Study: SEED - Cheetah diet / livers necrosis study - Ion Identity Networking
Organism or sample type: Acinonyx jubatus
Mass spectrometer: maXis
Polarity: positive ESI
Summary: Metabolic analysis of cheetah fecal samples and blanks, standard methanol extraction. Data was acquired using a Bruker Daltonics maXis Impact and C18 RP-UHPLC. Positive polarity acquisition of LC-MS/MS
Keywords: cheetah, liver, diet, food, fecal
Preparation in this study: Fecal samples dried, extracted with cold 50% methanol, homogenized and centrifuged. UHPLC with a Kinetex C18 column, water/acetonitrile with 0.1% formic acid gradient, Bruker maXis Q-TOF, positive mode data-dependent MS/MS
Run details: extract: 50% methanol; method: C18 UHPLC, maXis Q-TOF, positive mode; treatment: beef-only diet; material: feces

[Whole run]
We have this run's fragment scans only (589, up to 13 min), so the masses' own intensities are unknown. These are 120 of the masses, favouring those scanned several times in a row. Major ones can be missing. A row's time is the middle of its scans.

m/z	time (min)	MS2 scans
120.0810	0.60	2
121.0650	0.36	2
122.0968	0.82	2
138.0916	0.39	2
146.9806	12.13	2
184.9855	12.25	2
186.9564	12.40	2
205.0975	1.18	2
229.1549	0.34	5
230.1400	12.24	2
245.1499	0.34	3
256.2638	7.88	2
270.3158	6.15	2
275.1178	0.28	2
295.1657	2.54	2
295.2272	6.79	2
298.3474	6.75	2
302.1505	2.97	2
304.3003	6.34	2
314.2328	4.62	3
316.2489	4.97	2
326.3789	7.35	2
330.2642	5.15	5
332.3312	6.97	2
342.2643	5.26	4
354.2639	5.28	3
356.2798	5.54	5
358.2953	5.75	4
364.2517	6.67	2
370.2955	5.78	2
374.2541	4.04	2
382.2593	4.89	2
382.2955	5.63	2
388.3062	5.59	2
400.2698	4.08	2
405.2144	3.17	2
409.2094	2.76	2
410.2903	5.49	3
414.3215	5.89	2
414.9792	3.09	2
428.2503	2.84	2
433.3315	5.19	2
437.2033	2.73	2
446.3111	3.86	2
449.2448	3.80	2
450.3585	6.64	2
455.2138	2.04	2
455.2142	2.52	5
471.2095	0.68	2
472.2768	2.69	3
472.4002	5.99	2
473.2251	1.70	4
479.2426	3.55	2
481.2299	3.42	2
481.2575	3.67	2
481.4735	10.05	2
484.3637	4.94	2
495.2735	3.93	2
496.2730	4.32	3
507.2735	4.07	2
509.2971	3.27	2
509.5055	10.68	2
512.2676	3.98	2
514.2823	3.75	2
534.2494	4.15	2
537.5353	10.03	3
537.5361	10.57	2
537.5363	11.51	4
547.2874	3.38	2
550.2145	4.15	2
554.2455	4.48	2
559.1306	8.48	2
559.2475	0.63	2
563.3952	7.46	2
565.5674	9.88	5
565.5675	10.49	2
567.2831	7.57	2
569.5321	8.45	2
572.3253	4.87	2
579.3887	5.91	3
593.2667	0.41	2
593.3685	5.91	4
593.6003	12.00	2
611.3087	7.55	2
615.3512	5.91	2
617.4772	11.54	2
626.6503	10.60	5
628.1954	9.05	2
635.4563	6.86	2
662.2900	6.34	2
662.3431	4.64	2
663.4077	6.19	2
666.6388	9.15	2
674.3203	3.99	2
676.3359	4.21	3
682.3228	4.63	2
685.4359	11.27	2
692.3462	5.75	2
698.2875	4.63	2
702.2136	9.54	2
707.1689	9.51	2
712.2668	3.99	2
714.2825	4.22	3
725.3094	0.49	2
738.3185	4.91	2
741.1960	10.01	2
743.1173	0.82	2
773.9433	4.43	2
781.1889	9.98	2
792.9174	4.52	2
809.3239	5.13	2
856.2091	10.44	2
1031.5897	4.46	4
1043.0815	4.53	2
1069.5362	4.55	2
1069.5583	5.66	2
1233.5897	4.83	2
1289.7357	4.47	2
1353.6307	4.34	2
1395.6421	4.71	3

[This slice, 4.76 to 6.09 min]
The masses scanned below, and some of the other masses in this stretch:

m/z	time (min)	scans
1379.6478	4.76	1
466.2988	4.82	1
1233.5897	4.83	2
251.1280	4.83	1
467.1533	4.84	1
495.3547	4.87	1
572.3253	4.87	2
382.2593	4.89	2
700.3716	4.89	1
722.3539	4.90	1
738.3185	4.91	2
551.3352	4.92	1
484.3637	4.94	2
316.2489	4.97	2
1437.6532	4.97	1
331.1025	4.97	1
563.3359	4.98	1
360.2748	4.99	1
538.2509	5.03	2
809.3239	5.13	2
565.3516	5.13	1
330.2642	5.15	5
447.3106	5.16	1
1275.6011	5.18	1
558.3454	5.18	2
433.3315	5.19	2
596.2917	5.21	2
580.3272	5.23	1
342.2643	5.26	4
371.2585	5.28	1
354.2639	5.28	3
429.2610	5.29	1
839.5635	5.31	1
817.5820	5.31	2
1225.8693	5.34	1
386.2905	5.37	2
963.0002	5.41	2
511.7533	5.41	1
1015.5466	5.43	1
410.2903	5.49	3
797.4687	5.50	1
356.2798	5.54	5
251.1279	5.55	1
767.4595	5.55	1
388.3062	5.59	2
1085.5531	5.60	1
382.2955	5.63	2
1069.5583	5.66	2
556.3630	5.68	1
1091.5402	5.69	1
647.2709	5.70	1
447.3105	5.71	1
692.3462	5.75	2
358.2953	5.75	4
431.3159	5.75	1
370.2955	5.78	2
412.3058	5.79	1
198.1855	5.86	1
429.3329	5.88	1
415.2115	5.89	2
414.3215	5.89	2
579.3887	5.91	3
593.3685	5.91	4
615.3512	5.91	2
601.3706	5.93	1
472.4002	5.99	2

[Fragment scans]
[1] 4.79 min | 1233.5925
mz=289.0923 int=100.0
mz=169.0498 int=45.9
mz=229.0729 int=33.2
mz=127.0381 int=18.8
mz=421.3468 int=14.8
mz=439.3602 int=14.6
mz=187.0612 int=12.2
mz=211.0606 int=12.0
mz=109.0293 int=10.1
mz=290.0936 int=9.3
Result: Composition C59H93O27+; not identified further. Class: Organooxygen compounds.
Peaks: 439.3602: C30H47O2+; 421.3468: C30H45O+; 289.0923: C12H17O8+; 211.0606: C10H11O5+; 187.0612: C8H11O5+; 169.0498: C8H9O4+; 109.0293: C6H5O2+

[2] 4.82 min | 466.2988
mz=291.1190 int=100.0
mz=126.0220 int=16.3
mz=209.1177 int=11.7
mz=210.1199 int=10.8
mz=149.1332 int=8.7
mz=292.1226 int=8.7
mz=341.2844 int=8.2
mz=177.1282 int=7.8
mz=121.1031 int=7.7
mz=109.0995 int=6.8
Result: Composition C26H44NO4S+; not identified further. A better scan would help confirm this. Much of the strong signal is not assigned to this ion.

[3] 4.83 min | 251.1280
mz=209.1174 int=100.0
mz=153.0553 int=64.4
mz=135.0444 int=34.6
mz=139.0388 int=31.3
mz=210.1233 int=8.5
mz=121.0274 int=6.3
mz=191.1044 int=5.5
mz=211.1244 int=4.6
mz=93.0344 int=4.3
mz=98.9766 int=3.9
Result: Ion C14H19O4+, likely [M+H]+ of C14H18O4; structure open.
Peaks: 209.1174: C12H17O3+ loss of C2H2O; 153.0553: C8H9O3+ loss of C6H10O; 139.0388: C7H7O3+; 135.0444: C8H7O2+; 93.0344: C6H5O+

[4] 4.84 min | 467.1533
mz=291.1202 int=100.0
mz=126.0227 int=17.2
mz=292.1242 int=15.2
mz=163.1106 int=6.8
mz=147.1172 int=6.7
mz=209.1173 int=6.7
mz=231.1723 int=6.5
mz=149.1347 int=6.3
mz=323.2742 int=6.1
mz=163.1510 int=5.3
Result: Ion formula probably C20H28NaO11+.
Peaks: 291.1202: C14H20NaO5+; 231.1723: C14H24NaO+; 209.1173: C12H17O3+; 163.1106: C9H16NaO+; 147.1172: C11H15+

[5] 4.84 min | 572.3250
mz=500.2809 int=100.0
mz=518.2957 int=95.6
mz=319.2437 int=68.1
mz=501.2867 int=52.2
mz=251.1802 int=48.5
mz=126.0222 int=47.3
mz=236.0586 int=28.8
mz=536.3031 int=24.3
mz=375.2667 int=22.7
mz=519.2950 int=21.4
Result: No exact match. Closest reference: a known compound, CC(CCC(O)C(C)C(=O)NCCS(=O)(=O)O)C1CCC2C3C(O)CC4CC(O)CCC4(C)C3CC(O)C12C ([M+H]+ 574.3408), shifted by -2.0157 (-H2). Formula C29H49NO8S, [M+H]+. Likely change: two fewer hydrogens (one more ring or double bond). Treat the relationship as a lead only.
Peaks: 536.3031: C29H46NO6S+ loss of 2 H2O; 518.2957: C29H44NO5S+ loss of 3 H2O; 501.2867: C26H45O7S+ loss of C3H5NO; 500.2809: C26H44O7S+•; 251.1802: C19H23+; 236.0586: C8H14NO5S+; 126.0222: C2H8NO3S+

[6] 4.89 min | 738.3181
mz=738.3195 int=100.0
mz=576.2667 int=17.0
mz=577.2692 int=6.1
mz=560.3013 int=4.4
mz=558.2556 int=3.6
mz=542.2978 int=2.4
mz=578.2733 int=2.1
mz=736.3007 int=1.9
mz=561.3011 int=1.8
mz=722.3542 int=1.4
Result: Mass differences fit C6H10O5 to 576.2667, C6H12O6 to 558.2556.

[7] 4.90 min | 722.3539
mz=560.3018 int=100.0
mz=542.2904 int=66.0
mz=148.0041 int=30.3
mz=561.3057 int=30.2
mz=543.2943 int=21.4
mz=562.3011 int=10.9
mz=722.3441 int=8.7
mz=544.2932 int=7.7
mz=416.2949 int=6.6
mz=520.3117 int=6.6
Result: Mass differences fit C6H10O5 to 560.3018, C6H12O6 to 542.2904.

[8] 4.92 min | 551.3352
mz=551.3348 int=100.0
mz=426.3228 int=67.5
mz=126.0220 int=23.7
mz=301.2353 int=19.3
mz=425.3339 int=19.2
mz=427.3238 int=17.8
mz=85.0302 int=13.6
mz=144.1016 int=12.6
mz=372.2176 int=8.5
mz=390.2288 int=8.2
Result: Ion C26H51N2O8S+, likely [M+H]+ of C26H50N2O8S; structure open. Class: Fatty Acyls.
Ranked candidates for C26H50N2O8S [M+H]+: C[N+](C)(C)CC(CC(=O)[O-])OC(=O)CCCCCCCCCCCCCCCC(=O)NCCS(=O)(=O)O (in silico): 0.20; none of these: 0.80
Peaks: 551.3348: precursor; 426.3228: C24H44NO5+; 144.1016: C7H14NO2+; 126.0220: C2H8NO3S+

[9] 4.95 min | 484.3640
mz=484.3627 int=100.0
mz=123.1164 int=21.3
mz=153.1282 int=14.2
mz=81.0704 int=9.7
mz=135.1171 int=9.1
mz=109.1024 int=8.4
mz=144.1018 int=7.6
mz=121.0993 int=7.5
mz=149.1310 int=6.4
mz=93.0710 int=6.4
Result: Ion formula probably C27H50NO6+.
Peaks: 484.3627: precursor; 153.1282: C10H17O+; 144.1018: C7H14NO2+; 135.1171: C10H15+; 123.1164: C9H15+; 93.0710: C7H9+; 81.0704: C6H9+

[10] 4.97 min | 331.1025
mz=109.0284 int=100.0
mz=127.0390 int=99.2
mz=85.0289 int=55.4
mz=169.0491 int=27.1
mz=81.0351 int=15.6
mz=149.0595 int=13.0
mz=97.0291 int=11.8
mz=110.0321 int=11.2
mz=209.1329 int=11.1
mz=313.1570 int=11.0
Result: Ion formula probably C14H19O9+. A better scan would help confirm this.
Peaks: 169.0491: C8H9O4+; 149.0595: C9H9O2+; 127.0390: C6H7O3+; 109.0284: C6H5O2+; 97.0291: C5H5O2+; 85.0289: C4H5O2+

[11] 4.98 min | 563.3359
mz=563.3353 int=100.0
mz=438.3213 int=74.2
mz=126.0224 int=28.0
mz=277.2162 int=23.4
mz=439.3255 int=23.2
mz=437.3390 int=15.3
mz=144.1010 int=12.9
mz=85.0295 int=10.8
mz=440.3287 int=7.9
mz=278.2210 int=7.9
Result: Ion formula probably C27H51N2O8S+.
Ranked candidates for C27H50N2O8S [M+H]+: C[N+](C)(C)CC(CC(=O)[O-])OC(=O)CCCCCCCC=CCCCCCCCC(=O)NCCS(=O)(=O)O (in silico): 0.18; none of these: 0.82
Peaks: 563.3353: precursor; 438.3213: C25H44NO5+; 437.3390: C25H45N2O4+; 277.2162: C18H29O2+; 126.0224: C2H8NO3S+; 85.0295: C4H5O2+

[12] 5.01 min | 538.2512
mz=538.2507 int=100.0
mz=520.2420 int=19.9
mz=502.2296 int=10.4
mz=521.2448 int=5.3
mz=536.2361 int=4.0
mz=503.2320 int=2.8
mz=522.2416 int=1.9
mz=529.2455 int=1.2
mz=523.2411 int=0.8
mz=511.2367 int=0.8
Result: Best formula C27H33FN7O2P as [M+H]+; not identified further.
Peaks: 538.2507: precursor; 511.2367: C26H33FN6O2P+ loss of HCN

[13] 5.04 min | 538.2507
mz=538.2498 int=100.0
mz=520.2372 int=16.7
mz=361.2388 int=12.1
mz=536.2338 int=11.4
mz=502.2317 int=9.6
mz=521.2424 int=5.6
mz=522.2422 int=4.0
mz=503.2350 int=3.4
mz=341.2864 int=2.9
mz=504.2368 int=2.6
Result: Tentative formulas, best first: C23H40NO13+ 0.89. Top candidate: [M+H]+ of C23H39NO13. Under C23H40NO13+: assigned ions: 520.2372 C23H38NO12+, 502.2317 C23H36NO11+, 361.2388 C22H33O4+. Mass differences fit 2 H2O to 502.2317.

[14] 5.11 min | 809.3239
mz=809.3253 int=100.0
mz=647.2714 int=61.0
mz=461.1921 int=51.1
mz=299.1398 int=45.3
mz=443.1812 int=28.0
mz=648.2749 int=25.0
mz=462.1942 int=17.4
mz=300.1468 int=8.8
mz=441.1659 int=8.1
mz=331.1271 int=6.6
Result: Ion formula probably C40H49N4O14+.
Peaks: 809.3253: precursor; 461.1921: C23H29N2O8+; 300.1468: C17H20N2O3+•; 299.1398: C17H19N2O3+

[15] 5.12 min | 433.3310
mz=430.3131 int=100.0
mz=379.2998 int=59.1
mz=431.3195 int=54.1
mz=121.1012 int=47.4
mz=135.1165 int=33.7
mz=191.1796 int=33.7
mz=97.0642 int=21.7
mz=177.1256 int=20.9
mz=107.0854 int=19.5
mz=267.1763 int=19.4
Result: Ion formula probably C27H45O4+. Class: Steroids and steroid derivatives. A better scan would help confirm this.
Ranked candidates for C27H44O4 [M+H]+: Calcitetrol, C=C1C(=CC=C2CCCC3(C)C2CCC3C(C)CCC(O)C(C)(C)O)CC(O)CC1O: 0.20; 1alpha,23S,25-trihydroxycholecalciferol, C=C1C(=CC=C2CCCC3(C)C2CCC3C(C)CC(O)CC(C)(C)O)CC(O)CC1O: 0.05; CC(CCCC(C)(C)O)C1CCC2C(=CC3OOCC4=C3CC(O)CC4)CCCC21C: 0.05; none of these: 0.70
Peaks: 379.2998: C27H39O+ loss of 3 H2O; 191.1796: C14H23+; 135.1165: C10H15+; 121.1012: C9H13+; 107.0854: C8H11+; 97.0642: C6H9O+

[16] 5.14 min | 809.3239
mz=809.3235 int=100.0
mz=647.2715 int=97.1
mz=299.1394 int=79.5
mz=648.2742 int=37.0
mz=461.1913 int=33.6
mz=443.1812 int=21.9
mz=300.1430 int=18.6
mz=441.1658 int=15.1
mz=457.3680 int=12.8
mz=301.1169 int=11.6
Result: Ion formula probably C40H49N4O14+.
Peaks: 809.3235: precursor; 461.1913: C23H29N2O8+; 301.1169: C13H19NO7+•; 299.1394: C17H19N2O3+

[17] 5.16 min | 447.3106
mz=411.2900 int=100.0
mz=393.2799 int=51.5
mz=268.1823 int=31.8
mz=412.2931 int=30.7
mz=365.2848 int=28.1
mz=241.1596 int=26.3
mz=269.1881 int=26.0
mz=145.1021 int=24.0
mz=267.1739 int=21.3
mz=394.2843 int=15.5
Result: [M+H]+ of C27H42O5; best candidate, uncertain: 7alpha,12alpha-dihydroxy-3-oxocholest-4-en-27-oic acid, CC(CCCC(C)C1CCC2C3C(O)CC4=CC(=O)CCC4(C)C3CC(O)C12C)C(=O)O. Class: Steroids and steroid derivatives.
Ranked candidates for C27H42O5 [M+H]+: 7alpha,12alpha-dihydroxy-3-oxocholest-4-en-27-oic acid, CC(CCCC(C)C1CCC2C3C(O)CC4=CC(=O)CCC4(C)C3CC(O)C12C)C(=O)O: 0.59; CC(CCC(=O)C(C)(C)O)C1CCC2C3C(O)CC4=CC(=O)CCC4(C)C3CC(O)C12C: 0.05; none of these: 0.36
Peaks: 411.2900: C27H39O3+ loss of 2 H2O; 393.2799: C27H37O2+ loss of 3 H2O; 365.2848: C26H37O+; 268.1823: C19H24O+•; 241.1596: C17H21O+; 145.1021: C11H13+

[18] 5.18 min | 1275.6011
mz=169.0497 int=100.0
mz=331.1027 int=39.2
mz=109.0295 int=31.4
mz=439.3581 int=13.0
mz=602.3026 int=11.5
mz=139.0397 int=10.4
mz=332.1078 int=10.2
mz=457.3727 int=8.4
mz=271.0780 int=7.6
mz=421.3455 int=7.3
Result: Tentatively Soyasaponin Af, CC(=O)OCC1OC(OC2C(O)COC(OC3C(O)C(C)(C)CC4C5=CCC6C7(C)CCC(OC8OC(C(=O)O)C(O)C(O)C8OC8OC(CO)C(O)C(O)C8O)C(C)(CO)C7CCC6(C)C5(C)CCC43C)C2O)C(OC(C)=O)C(OC(C)=O)C1OC(C)=O or a related isomer (C61H94O28, [M+H]+). Another ion of the same compound would help confirm this.
Peaks: 439.3581: C30H47O2+; 421.3455: C30H45O+; 331.1027: C14H19O9+; 169.0497: C8H9O4+; 139.0397: C7H7O3+; 109.0295: C6H5O2+

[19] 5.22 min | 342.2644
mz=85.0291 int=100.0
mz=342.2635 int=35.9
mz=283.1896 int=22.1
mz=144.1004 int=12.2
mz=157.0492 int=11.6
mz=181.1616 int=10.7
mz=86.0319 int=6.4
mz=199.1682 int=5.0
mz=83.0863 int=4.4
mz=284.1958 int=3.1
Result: Composition C19H36NO4+; not identified further. A better scan would help confirm this.
Peaks: 342.2635: precursor; 283.1896: C16H27O4+ loss of C3H9N; 157.0492: C7H9O4+; 85.0291: C4H5O2+; 83.0863: C6H11+

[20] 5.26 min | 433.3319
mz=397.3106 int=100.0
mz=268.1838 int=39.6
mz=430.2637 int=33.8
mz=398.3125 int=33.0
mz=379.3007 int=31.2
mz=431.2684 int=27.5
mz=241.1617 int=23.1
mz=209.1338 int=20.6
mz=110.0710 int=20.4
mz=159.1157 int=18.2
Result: Ion formula probably C27H45O4+. A better scan would help confirm this.

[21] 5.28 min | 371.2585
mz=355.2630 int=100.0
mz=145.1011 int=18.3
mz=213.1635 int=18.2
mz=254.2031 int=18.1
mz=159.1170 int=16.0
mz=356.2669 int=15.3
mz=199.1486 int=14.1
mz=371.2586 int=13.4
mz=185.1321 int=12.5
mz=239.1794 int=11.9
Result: Composition C24H35O3+; not identified further. Class: Steroids and steroid derivatives.
Peaks: 371.2586: precursor; 254.2031: C19H26+•; 239.1794: C18H23+; 213.1635: C16H21+; 199.1486: C15H19+; 185.1321: C14H17+; 159.1170: C12H15+; 145.1011: C11H13+

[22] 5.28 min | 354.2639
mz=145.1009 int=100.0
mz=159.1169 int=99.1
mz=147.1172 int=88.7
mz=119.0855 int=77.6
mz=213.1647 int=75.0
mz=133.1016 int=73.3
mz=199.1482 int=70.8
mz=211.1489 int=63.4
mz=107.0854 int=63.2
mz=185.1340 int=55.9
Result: Level 3: related to the [M+NH4]+ ion of 12-Ketolithocholic acid, CC(CCC(=O)O)C1CCC2C3CCC4CC(O)CCC4(C)C3CC(=O)C12C, with -C4H6 (-54.0470 Da). Formula C20H32O4, [M+NH4]+. The formula is firmer than the structure.
Peaks: 159.1169: C12H15+; 147.1172: C11H15+; 145.1009: C11H13+; 133.1016: C10H13+; 119.0855: C9H11+; 107.0854: C8H11+

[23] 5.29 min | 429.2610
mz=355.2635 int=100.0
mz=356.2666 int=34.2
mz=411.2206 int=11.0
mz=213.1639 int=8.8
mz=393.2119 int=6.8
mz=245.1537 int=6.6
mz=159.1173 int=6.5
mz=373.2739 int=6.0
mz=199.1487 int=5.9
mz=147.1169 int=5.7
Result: Ion formula probably C24H38NaO5+. A better scan would help confirm this.
Peaks: 355.2635: C24H35O2+; 245.1537: C16H21O2+; 213.1639: C16H21+; 199.1487: C15H19+; 159.1173: C12H15+; 147.1169: C11H15+

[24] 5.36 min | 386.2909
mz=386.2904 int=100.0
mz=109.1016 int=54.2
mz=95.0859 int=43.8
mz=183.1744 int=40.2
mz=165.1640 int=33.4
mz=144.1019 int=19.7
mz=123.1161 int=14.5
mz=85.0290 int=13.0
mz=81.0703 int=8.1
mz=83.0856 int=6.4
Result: Ion C21H40NO5+, likely [M+H]+ of C21H39NO5; structure open.
Peaks: 386.2904: precursor; 183.1744: C12H23O+; 165.1640: C12H21+; 144.1019: C7H14NO2+; 123.1161: C9H15+; 109.1016: C8H13+; 95.0859: C7H11+; 85.0290: C4H5O2+; 83.0856: C6H11+; 81.0703: C6H9+

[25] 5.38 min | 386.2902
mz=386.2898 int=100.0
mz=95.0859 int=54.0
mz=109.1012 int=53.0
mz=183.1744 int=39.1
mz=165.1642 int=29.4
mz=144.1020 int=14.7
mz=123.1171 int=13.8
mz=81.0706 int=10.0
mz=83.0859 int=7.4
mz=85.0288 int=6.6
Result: Ion C21H40NO5+, likely [M+H]+ of C21H39NO5; structure open.
Peaks: 386.2898: precursor; 183.1744: C12H23O+; 165.1642: C12H21+; 144.1020: C7H14NO2+; 123.1171: C9H15+; 109.1012: C8H13+; 95.0859: C7H11+; 85.0288: C4H5O2+; 83.0859: C6H11+; 81.0706: C6H9+

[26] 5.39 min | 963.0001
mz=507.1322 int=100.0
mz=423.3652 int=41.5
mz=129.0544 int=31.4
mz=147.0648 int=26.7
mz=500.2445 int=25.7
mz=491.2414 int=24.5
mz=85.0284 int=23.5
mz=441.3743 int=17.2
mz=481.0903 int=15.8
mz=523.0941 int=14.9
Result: Small ions: 85.0284 C4H5O2+.

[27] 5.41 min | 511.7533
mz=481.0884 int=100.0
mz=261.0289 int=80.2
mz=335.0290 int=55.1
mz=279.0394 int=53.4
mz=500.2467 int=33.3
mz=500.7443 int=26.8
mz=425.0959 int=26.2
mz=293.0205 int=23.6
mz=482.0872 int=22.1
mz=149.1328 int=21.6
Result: Small ions: 149.1328 C11H17+.

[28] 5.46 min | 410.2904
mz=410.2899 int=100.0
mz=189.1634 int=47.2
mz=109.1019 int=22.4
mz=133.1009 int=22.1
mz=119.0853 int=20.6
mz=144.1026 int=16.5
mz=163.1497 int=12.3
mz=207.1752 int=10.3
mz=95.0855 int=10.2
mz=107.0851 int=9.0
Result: Ion C23H40NO5+, likely [M+H]+ of C23H39NO5; structure open.
Peaks: 410.2899: precursor; 207.1752: C14H23O+; 189.1634: C14H21+; 144.1026: C7H14NO2+; 133.1009: C10H13+; 119.0853: C9H11+; 109.1019: C8H13+; 107.0851: C8H11+; 95.0855: C7H11+

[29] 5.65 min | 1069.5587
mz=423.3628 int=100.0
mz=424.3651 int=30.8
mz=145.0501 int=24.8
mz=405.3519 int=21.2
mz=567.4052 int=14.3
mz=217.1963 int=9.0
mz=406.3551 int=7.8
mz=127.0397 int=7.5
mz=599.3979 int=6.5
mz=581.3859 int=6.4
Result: Likely Soyasaponin bg, CC1=C(O)C(=O)CC(OC2CC(C)(C)CC3C4=CCC5C6(C)CCC(OC7OC(C(=O)O)C(O)C(O)C7OC7OC(CO)C(O)C(O)C7OC7OC(C)C(O)C(O)C7O)C(C)(CO)C6CCC5(C)C4(C)CCC23C)O1 or a close isomer (C54H84O21, [M+H]+).
Peaks: 599.3979: C36H55O7+; 423.3628: C30H47O+; 405.3519: C30H45+; 217.1963: C16H25+; 145.0501: C6H9O4+; 127.0397: C6H7O3+

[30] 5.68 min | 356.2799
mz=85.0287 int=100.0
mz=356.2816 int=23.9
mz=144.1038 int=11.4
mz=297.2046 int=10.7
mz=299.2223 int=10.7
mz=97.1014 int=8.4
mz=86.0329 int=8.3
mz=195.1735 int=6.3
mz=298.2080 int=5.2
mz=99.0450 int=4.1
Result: Composition C20H38NO4+; not identified further. Class: Fatty Acyls. A better scan would help confirm this.
Peaks: 356.2816: precursor; 299.2223: C17H31O4+ loss of C3H7N; 99.0450: C5H7O2+; 97.1014: C7H13+; 85.0287: C4H5O2+

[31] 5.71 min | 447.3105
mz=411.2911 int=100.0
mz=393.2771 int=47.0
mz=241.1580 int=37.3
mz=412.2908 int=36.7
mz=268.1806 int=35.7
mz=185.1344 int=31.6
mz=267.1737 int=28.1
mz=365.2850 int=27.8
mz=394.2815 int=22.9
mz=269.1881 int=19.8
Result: Composition C27H43O5+; not identified further. A better scan would help confirm this.

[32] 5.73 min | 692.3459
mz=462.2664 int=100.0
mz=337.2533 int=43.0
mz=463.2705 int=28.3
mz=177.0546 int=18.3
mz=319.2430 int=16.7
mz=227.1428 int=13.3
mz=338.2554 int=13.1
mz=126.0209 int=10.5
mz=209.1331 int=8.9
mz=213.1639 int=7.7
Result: Ion C36H54NO10S+, likely [M+H]+ of C36H53NO10S; structure open. Class: Steroids and steroid derivatives.
Ranked candidates for C36H53NO10S [M+H]+: COc1cc(C=CC(=O)OC2CCC3(C)C(C2)CC(O)C2C3CC(O)C3(C)C(C(C)CCC(=O)NCCS(=O)(=O)O)CCC23)ccc1O (in silico): 0.17; none of these: 0.83
Peaks: 337.2533: C24H33O+; 319.2430: C24H31+; 227.1428: C16H19O+; 213.1639: C16H21+; 209.1331: C16H17+; 177.0546: C10H9O3+

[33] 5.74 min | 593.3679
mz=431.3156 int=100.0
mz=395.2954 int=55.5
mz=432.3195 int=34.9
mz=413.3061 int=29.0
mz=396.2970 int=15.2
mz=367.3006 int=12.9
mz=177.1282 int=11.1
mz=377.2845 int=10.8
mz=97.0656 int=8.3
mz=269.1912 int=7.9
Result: Ion C33H53O9+, likely [M+H]+ of C33H52O9; structure open. Class: Steroids and steroid derivatives.
Peaks: 431.3156: C27H43O4+; 413.3061: C27H41O3+; 395.2954: C27H39O2+; 367.3006: C26H39O+; 269.1912: C19H25O+; 177.1282: C12H17O+; 97.0656: C6H9O+

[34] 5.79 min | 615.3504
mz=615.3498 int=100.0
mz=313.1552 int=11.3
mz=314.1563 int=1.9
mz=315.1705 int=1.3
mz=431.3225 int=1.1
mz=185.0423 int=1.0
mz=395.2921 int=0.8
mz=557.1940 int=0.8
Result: Comes out with scan 33, and together they fit one molecule, C33H52O9, as [M+H]+ there and [M+Na]+ here. So this ion is probably C33H52NaO9+.
Peaks: 615.3498: precursor; 395.2921: C25H40NaO2+; 185.0423: C6H10NaO5+

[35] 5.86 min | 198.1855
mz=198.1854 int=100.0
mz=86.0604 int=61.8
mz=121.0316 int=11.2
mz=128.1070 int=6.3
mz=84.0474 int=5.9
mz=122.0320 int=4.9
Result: Ion C12H24NO+, likely [M+H]+ of C12H23NO; structure open.
Ranked candidates for C12H23NO [M+H]+: N-Octyl-2-pyrrolidone, CCCCCCCCN1CCCC1=O: 0.35; none of these: 0.65
Peaks: 198.1854: precursor; 128.1070: C7H14NO+ loss of C5H10; 86.0604: C4H8NO+

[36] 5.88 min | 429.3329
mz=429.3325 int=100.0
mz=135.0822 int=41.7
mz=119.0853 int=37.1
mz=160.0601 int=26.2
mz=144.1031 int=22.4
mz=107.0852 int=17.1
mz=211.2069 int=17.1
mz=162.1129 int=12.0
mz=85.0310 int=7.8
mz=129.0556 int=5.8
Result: Ion C23H45N2O5+, likely [M+H]+ of C23H44N2O5; structure open.
Ranked candidates for C23H44N2O5 [M+H]+: CCCCCCCCCCCCCC(=O)NCC(=O)OC(CC(=O)[O-])C[N+](C)(C)C (in silico): 0.22; none of these: 0.78
Peaks: 429.3325: precursor; 211.2069: C14H27O+; 162.1129: C7H16NO3+; 160.0601: C6H10NO4+; 144.1031: C7H14NO2+; 129.0556: C6H9O3+; 119.0853: C9H11+; 107.0852: C8H11+

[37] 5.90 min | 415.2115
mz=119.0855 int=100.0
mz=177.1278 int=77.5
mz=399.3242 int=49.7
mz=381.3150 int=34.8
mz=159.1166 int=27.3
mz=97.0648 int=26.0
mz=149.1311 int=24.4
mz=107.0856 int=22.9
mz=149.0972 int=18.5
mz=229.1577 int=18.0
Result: Ion formula probably C24H31O6+.
Peaks: 177.1278: C12H17O+; 159.1166: C12H15+; 149.0972: C10H13O+; 119.0855: C9H11+; 107.0856: C8H11+; 97.0648: C6H9O+

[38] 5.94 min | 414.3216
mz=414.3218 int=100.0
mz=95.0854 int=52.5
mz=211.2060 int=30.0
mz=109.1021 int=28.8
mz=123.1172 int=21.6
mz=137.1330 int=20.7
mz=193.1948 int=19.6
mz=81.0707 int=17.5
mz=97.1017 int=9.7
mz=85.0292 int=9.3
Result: Tentatively the lipid CAR 16:1;O (C23H43NO5, [M+H]+).
Peaks: 414.3218: precursor; 211.2060: C14H27O+; 193.1948: C14H25+; 137.1330: C10H17+; 123.1172: C9H15+; 109.1021: C8H13+; 97.1017: C7H13+; 95.0854: C7H11+; 85.0292: C4H5O2+; 81.0707: C6H9+

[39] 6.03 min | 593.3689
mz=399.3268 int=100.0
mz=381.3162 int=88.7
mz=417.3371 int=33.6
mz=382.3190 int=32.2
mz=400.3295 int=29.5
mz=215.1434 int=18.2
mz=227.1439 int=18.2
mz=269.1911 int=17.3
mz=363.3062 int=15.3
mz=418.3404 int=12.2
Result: Ion C33H53O9+, likely [M+H]+ of C33H52O9; structure open.
Peaks: 417.3371: C27H45O3+; 399.3268: C27H43O2+; 381.3162: C27H41O+; 363.3062: C27H39+; 269.1911: C19H25O+; 227.1439: C16H19O+; 215.1434: C15H19O+

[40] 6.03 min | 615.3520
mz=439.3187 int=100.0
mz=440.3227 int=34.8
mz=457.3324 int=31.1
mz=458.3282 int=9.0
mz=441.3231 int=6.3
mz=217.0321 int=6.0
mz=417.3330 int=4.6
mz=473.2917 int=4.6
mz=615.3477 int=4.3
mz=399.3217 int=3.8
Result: This mass peaks at the same time as that of scan 33, and the two masses fit one molecule, C33H52O9, as [M+H]+ there and [M+Na]+ here. The ion is then C33H52NaO9+.
Ranked candidates for C33H52O9 [M+Na]+: C=C1CCC(O)CC1=CC=C1CCCC2(C)C1CCC2C(C)CCC(OC1OC(C(=O)O)C(O)C(O)C1O)C(C)(C)O: 0.18; none of these: 0.82
Peaks: 615.3477: precursor; 473.2917: C28H41O6+; 457.3324: C29H45O4+; 439.3187: C27H44NaO3+; 417.3330: C25H46NaO3+; 217.0321: C6H10NaO7+

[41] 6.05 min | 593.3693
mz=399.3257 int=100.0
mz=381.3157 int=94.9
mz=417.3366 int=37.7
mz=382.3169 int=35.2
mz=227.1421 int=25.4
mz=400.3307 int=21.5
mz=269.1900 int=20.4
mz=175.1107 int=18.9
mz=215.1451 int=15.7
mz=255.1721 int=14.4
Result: Ion C33H53O9+, likely [M+H]+ of C33H52O9; structure open. Class: Steroids and steroid derivatives. Another ion of the same compound would help confirm this.
Peaks: 417.3366: C27H45O3+; 399.3257: C27H43O2+; 381.3157: C27H41O+; 269.1900: C19H25O+

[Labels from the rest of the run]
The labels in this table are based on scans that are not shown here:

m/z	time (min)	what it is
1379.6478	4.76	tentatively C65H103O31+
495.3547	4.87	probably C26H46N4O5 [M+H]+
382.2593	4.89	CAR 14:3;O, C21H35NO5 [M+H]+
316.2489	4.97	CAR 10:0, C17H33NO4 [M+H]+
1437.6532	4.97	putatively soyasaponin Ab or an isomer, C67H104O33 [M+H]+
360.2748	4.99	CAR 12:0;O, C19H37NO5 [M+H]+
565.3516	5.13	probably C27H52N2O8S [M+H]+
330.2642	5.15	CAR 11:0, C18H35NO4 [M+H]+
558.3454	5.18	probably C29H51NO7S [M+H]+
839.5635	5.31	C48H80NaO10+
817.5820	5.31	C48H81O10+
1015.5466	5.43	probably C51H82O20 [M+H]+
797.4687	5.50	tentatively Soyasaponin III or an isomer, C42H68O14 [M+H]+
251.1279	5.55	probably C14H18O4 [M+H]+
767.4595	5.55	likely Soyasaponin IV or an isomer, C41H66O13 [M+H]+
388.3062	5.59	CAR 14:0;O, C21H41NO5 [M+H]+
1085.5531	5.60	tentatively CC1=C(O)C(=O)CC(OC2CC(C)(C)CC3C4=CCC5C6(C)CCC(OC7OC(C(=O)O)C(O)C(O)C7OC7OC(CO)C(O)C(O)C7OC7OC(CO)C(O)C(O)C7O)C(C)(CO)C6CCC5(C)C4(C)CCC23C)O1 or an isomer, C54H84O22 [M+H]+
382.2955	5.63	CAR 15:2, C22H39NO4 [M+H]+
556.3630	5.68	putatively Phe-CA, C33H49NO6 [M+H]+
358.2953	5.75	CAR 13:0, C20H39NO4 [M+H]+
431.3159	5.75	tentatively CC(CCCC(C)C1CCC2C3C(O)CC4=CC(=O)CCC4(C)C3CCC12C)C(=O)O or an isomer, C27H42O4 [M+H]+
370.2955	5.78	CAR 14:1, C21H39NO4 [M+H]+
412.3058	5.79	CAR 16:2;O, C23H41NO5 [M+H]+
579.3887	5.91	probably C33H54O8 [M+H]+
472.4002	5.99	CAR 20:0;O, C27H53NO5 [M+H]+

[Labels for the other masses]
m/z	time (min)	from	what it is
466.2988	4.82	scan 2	probably C26H44NO4S+ (the spectrum may be mixed)
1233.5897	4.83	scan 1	C59H93O27+
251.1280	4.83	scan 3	probably C14H18O4 [M+H]+
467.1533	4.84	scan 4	tentatively C20H28NaO11+
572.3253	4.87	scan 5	probably C29H49NO8S [M+H]+
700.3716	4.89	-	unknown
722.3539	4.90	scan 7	unknown
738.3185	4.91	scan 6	unknown
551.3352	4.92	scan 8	probably C26H50N2O8S [M+H]+
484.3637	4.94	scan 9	tentatively C27H50NO6+
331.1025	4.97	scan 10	tentatively C14H19O9+
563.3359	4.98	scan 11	tentatively C27H51N2O8S+
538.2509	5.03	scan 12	probably C27H33FN7O2P [M+H]+
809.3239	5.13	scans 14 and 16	tentatively C40H49N4O14+
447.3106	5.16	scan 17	tentatively 7alpha,12alpha-dihydroxy-3-oxocholest-4-en-27-oic acid, C27H42O5 [M+H]+
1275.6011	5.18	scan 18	tentatively Soyasaponin Af or an isomer, C61H94O28 [M+H]+
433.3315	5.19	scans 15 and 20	tentatively C27H45O4+
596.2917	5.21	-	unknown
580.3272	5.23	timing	probably [M+Na]+ of the molecule that gives 558.3454 (C29H51NO7S)
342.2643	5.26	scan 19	probably C19H36NO4+
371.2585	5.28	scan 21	C24H35O3+
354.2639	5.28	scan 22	probably C20H32O4 [M+NH4]+
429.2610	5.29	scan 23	tentatively C24H38NaO5+
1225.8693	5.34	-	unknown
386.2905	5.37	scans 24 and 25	probably C21H39NO5 [M+H]+
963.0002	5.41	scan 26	unknown
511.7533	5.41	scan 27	unknown
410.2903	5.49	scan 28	probably C23H39NO5 [M+H]+
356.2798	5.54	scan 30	probably C20H38NO4+
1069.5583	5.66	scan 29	likely Soyasaponin bg or an isomer, C54H84O21 [M+H]+
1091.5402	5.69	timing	probably [M+Na]+ of the molecule that gives 1069.5583 (likely Soyasaponin bg or an isomer)
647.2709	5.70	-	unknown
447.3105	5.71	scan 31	probably C27H43O5+
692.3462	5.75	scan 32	probably C36H53NO10S [M+H]+
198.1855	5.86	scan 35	probably C12H23NO [M+H]+
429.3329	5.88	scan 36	probably C23H44N2O5 [M+H]+
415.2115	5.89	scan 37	tentatively C24H31O6+
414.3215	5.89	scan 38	tentatively CAR 16:1;O, C23H43NO5 [M+H]+
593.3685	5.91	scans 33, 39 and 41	probably C33H52O9 [M+H]+
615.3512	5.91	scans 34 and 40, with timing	probably [M+Na]+ of the molecule that gives 593.3685 (C33H52O9)
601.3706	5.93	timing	probably [M+Na]+ of the molecule that gives 579.3887 (C33H54O8)

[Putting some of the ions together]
- At 5.18 min, 2 masses probably come from one molecule, C29H51NO7S: 558.3454 [M+H]+ and 580.3272 [M+Na]+.
- At 5.66 min, 2 masses probably come from one molecule, likely Soyasaponin bg or an isomer (C54H84O21): 1069.5583 [M+H]+ and 1091.5402 [M+Na]+.
- At 5.91 min, 2 masses probably come from one molecule, C33H54O8: 579.3887 [M+H]+ and 601.3706 [M+Na]+.
- At 5.91 min, 2 masses probably come from one molecule, C33H52O9: 593.3685 [M+H]+ and 615.3512 [M+Na]+.